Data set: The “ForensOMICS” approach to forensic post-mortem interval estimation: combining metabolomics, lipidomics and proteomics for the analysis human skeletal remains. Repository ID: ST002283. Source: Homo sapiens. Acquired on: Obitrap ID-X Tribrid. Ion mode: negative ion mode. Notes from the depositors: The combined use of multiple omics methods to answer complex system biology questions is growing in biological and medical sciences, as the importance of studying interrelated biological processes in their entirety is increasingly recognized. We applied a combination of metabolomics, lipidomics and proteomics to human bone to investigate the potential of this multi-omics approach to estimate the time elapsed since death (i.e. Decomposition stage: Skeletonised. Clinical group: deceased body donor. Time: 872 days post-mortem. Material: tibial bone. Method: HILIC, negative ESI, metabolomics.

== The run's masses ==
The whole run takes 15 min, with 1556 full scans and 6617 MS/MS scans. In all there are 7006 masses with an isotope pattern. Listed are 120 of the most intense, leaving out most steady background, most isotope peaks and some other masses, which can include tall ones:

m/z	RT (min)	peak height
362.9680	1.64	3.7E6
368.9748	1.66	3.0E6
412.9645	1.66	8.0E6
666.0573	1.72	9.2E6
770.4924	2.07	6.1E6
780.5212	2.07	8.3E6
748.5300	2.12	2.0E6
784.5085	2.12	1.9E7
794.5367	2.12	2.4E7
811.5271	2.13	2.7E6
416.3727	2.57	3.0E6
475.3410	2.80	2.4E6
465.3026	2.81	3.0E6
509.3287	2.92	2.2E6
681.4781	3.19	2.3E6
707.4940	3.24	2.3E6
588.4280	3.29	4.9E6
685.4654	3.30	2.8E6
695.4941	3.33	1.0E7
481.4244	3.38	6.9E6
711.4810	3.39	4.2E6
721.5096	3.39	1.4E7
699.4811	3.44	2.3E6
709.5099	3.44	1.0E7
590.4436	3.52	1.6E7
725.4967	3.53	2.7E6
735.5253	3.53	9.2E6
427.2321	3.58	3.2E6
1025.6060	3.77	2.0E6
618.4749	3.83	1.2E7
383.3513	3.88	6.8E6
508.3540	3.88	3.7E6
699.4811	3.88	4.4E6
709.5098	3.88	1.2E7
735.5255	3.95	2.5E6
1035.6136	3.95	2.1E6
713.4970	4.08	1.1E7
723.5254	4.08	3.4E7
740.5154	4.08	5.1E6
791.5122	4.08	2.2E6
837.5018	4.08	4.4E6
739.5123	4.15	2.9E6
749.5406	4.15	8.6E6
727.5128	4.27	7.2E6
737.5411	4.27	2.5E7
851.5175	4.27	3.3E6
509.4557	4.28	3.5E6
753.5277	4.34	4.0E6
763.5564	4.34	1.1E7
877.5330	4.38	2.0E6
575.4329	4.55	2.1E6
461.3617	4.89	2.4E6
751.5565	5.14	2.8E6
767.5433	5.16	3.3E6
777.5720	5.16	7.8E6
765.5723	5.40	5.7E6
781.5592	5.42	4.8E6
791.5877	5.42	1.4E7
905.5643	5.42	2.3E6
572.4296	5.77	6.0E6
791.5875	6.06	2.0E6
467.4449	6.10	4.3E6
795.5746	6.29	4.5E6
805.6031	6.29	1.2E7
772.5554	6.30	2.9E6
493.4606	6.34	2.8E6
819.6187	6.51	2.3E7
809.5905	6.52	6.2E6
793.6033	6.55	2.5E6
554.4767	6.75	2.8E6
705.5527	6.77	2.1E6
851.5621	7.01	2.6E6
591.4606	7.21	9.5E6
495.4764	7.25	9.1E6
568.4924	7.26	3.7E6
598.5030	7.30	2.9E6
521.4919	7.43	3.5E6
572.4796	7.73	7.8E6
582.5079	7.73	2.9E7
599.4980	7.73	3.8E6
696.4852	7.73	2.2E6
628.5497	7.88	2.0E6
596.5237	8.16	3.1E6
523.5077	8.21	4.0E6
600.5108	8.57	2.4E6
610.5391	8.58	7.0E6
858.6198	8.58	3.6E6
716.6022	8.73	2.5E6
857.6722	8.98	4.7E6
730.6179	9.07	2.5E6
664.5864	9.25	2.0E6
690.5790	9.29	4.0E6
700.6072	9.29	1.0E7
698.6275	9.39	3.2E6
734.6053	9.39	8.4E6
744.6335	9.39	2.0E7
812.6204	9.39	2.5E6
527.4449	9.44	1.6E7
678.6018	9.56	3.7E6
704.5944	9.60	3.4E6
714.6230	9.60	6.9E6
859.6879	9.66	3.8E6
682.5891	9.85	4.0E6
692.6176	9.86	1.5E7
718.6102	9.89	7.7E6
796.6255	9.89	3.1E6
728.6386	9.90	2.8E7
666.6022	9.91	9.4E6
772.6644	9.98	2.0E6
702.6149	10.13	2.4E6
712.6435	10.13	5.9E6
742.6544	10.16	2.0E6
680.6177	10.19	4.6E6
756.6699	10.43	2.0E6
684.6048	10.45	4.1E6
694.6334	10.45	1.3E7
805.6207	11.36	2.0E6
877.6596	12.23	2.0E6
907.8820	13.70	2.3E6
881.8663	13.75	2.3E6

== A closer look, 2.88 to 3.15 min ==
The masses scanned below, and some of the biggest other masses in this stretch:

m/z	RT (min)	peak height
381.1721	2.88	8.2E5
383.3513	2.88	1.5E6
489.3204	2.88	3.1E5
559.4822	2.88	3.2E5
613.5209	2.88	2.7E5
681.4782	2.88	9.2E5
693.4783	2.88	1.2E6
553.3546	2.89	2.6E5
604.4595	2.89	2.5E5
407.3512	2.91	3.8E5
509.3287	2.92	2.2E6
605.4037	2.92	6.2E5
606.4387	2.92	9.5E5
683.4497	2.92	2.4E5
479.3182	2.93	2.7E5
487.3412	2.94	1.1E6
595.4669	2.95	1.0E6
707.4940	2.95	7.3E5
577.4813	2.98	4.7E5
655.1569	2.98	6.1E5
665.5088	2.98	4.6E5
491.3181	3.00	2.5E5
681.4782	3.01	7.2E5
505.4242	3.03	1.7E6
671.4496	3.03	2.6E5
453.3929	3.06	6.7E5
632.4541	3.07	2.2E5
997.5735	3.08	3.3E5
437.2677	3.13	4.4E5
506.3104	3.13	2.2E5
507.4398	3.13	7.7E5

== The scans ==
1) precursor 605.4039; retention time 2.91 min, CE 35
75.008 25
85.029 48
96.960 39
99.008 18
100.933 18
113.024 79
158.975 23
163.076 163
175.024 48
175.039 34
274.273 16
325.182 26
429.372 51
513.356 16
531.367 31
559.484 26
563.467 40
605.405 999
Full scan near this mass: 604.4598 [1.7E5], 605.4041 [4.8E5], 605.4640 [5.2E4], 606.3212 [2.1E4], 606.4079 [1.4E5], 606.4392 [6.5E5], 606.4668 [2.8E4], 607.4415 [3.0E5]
The ion is C35H57O8-.
Peaks: 605.405: C35H57O8- (precursor); 531.367: C32H51O6- (loss of C3H6O2); 513.356: C32H49O5- (loss of C3H8O3); 429.372: C29H49O2-; 175.039: C10H7O3-; 175.024: C6H7O6-; 163.076: C10H11O2-; 113.024: C5H5O3-; 99.008: C4H3O3-; 85.029: C4H5O2-; 75.008: C2H3O3-

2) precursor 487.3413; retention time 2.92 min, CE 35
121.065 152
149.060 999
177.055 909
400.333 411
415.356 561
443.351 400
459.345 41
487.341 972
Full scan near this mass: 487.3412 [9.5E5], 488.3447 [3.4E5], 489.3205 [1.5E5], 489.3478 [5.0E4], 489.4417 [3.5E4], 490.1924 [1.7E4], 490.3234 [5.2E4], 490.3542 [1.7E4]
The ion is C30H47O5-. Likely class: Prenol lipids.
Peaks: 487.341: C30H47O5- (precursor); 459.345: C29H47O4- (loss of CO); 443.351: C29H47O3- (loss of CO2); 415.356: C28H47O2- (loss of C2O3); 400.333: C27H44O2-•; 177.055: C10H9O3-; 149.060: C9H9O2-; 121.065: C8H9O-

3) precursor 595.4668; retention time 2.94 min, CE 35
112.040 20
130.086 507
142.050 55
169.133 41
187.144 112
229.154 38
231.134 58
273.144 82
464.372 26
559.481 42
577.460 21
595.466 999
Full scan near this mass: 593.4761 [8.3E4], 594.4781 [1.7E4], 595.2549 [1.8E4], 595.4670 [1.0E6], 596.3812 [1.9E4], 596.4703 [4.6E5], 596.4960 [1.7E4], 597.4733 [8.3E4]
Tentative composition C34H63N2O6-.
Peaks: 595.466: C34H63N2O6- (precursor); 464.372: C28H50NO4-; 273.144: C12H21N2O5-; 231.134: C10H19N2O4-; 229.154: C11H21N2O3-; 187.144: C9H19N2O2-; 169.133: C9H17N2O-; 142.050: C6H8NO3-; 130.086: C6H12NO2-; 112.040: C5H6NO2-

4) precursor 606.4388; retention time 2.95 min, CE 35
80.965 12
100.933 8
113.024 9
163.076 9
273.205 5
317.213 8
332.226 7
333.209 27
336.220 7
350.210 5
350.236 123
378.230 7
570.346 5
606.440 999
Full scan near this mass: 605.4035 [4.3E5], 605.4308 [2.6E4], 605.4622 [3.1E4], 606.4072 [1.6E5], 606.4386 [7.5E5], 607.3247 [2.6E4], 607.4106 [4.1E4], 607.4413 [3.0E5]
The ion is best explained as C32H64NO7S-.
Peaks: 606.440: C32H64NO7S- (precursor); 378.230: C18H36NO5S-; 350.236: C17H36NO4S-; 336.220: C16H34NO4S-; 333.209: C17H33O4S-; 273.205: C15H29O4-; 163.076: C10H11O2-; 113.024: C5H5O3-; 80.965: HO3S-

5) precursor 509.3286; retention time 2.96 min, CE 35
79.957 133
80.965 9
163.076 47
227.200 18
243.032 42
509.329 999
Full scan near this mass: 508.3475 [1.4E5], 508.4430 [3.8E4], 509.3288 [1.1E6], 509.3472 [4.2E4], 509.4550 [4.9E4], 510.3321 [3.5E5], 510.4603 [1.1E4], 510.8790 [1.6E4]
Likely formula C29H50O5S ([M-H]-, ion C29H49O5S-).
Peaks: 509.329: C29H49O5S- (precursor); 243.032: C10H11O5S-; 227.200: C14H27O2-; 163.076: C10H11O2-; 80.965: HO3S-
Candidates for C29H50O5S [M-H]-, with the chance of each: Cc1c(C)c2c(c(C)c1OS(=O)(=O)O)CCC(C)(CCCC(C)CCCC(C)CCCC(C)C)O2 (in silico) 0.18; CCCC(CS(=O)(=O)O)Oc1c(C)c(C)c2c(c1C)CCC(C)(CCCC(C)CCCC(C)C)O2 0.05; something else 0.77

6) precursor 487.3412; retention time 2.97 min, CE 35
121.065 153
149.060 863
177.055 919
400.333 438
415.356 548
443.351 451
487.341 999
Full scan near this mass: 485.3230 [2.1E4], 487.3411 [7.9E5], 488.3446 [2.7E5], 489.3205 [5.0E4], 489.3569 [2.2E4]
The ion is C30H47O5-. Likely class: Prenol lipids.
Peaks: 487.341: C30H47O5- (precursor); 443.351: C29H47O3- (loss of CO2); 415.356: C28H47O2- (loss of C2O3); 400.333: C27H44O2-•; 177.055: C10H9O3-; 149.060: C9H9O2-; 121.065: C8H9O-

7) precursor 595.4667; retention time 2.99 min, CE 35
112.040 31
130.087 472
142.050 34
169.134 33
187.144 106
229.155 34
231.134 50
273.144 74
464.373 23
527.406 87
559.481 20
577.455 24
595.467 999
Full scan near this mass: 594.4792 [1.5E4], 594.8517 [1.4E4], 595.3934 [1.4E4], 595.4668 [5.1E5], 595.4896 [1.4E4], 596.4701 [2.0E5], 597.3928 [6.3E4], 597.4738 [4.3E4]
Tentative composition C34H63N2O6-.
Peaks: 595.467: C34H63N2O6- (precursor); 577.455: C34H61N2O5- (loss of H2O); 464.373: C28H50NO4-; 273.144: C12H21N2O5-; 231.134: C10H19N2O4-; 229.155: C11H21N2O3-; 187.144: C9H19N2O2-; 169.134: C9H17N2O-; 142.050: C6H8NO3-; 130.087: C6H12NO2-; 112.040: C5H6NO2-

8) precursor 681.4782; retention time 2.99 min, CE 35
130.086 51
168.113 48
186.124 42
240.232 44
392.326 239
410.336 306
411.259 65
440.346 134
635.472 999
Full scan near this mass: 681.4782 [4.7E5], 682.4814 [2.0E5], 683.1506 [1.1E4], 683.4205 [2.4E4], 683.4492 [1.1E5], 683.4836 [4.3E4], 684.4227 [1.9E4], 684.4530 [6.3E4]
The ion is C36H65N4O8-.
Peaks: 635.472: C35H63N4O6- (loss of CH2O2); 440.346: C24H46N3O4-; 411.259: C20H35N4O5-; 410.336: C23H44N3O3-; 392.326: C23H42N3O2-; 240.232: C15H30NO-; 186.124: C8H16N3O2-; 168.113: C8H14N3O-; 130.086: C6H12NO2-

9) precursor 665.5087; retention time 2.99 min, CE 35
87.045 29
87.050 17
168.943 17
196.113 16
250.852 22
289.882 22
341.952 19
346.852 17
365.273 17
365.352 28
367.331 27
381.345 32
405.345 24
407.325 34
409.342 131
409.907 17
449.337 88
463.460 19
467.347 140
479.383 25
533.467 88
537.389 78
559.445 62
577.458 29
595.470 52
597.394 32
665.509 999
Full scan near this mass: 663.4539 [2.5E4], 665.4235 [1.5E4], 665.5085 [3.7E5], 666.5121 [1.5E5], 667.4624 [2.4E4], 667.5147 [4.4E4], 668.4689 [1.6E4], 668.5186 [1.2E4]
Mass differences fit C5H8O4 to 533.467. Candidate ion formulas, none certain: C38H69N2O7-, score 0.70. Assuming C38H69N2O7-: fragments: 559.445 C34H59N2O4-, 537.389 C30H53N2O6-, 533.467 C33H61N2O3-, 479.383 C28H51N2O4-, 467.347 C26H47N2O5-, 463.460 C30H59N2O-, 449.337 C26H45N2O4-, 409.342 C24H45N2O3-, 407.325 C24H43N2O3-, 367.331 C22H43N2O2-, 365.352 C23H45N2O-, 196.113 C14H14N-, 87.045 C4H7O2-.

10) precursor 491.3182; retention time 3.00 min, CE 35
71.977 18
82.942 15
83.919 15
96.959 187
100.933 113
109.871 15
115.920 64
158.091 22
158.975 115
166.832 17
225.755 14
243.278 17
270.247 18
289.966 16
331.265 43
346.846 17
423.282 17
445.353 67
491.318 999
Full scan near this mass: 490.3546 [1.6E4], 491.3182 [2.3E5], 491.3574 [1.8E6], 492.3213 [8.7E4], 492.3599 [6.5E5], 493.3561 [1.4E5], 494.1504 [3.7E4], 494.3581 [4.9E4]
The ion is C29H47O4S-. This ion alone may not settle the call.
Peaks: 491.318: C29H47O4S- (precursor); 331.265: C19H39O2S-; 158.975: C5H3O4S-; 96.959: HO4S-

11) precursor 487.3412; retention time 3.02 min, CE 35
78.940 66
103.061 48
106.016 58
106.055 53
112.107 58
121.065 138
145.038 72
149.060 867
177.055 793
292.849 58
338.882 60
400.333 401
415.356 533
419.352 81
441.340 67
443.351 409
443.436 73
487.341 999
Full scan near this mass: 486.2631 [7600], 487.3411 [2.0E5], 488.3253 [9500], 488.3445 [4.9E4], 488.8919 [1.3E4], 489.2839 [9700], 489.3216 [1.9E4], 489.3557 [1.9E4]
The ion is C30H47O5-.
Peaks: 487.341: C30H47O5- (precursor); 443.351: C29H47O3- (loss of CO2); 415.356: C28H47O2- (loss of C2O3); 400.333: C27H44O2-•; 177.055: C10H9O3-; 149.060: C9H9O2-; 121.065: C8H9O-

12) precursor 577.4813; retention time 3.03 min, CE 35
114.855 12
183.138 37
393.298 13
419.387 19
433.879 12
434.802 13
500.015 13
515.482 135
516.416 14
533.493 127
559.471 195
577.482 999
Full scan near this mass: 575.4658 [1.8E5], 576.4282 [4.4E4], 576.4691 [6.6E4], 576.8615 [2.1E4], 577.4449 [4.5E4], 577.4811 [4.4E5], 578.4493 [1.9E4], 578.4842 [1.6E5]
The ion is C36H65O5-.
Peaks: 577.482: C36H65O5- (precursor); 559.471: C36H63O4- (loss of H2O); 533.493: C35H65O3- (loss of CO2); 515.482: C35H63O2- (loss of CH2O3); 419.387: C28H51O2-; 393.298: C24H41O4-; 183.138: C11H19O2-

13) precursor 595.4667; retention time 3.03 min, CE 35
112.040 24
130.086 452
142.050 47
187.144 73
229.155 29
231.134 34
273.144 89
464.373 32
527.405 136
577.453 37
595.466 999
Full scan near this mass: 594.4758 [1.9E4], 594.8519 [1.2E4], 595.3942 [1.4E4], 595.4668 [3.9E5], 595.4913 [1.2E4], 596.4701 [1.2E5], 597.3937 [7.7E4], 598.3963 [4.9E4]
Tentative composition C34H63N2O6-.
Peaks: 595.466: C34H63N2O6- (precursor); 527.405: C29H55N2O6- (loss of C5H8); 464.373: C28H50NO4-; 273.144: C12H21N2O5-; 231.134: C10H19N2O4-; 229.155: C11H21N2O3-; 187.144: C9H19N2O2-; 142.050: C6H8NO3-; 130.086: C6H12NO2-; 112.040: C5H6NO2-

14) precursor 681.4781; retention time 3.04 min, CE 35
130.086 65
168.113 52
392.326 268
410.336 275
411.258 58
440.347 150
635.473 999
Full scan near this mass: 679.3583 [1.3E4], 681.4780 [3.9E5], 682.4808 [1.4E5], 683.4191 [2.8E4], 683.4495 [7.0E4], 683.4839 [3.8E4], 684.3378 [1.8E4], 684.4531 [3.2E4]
The ion is C36H65N4O8-.
Peaks: 635.473: C35H63N4O6- (loss of CH2O2); 440.347: C24H46N3O4-; 411.258: C20H35N4O5-; 410.336: C23H44N3O3-; 392.326: C23H42N3O2-; 168.113: C8H14N3O-; 130.086: C6H12NO2-

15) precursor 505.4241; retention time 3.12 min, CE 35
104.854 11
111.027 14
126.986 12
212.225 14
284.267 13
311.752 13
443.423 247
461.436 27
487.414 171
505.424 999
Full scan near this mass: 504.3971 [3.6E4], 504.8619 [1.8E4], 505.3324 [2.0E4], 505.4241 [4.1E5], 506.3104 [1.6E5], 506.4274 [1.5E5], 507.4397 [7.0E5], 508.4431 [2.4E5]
Tentatively the lipid FA 32:3;O2 (C32H58O4, [M-H]-).
Peaks: 505.424: C32H57O4- (precursor); 487.414: C32H55O3- (loss of H2O); 443.423: C31H55O- (loss of CH2O3)

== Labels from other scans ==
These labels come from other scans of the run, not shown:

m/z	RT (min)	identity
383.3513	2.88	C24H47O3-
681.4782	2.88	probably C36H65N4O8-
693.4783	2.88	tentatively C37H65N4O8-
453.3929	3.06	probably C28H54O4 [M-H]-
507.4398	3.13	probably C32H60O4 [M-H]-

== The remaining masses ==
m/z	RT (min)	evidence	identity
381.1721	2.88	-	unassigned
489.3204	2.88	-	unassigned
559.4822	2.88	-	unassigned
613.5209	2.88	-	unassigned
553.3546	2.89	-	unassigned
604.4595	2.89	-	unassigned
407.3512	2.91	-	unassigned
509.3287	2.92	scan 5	probably C29H50O5S [M-H]-
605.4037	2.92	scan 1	C35H57O8-
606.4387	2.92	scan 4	C32H64NO7S-
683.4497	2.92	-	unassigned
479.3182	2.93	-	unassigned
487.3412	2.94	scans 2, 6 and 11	C30H47O5-
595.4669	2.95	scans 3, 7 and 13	tentatively C34H63N2O6-
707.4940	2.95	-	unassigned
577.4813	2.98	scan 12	C36H65O5-
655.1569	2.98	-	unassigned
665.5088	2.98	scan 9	unassigned
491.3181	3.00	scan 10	probably C29H47O4S-
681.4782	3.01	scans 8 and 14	C36H65N4O8-
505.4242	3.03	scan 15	tentatively FA 32:3;O2, C32H58O4 [M-H]-
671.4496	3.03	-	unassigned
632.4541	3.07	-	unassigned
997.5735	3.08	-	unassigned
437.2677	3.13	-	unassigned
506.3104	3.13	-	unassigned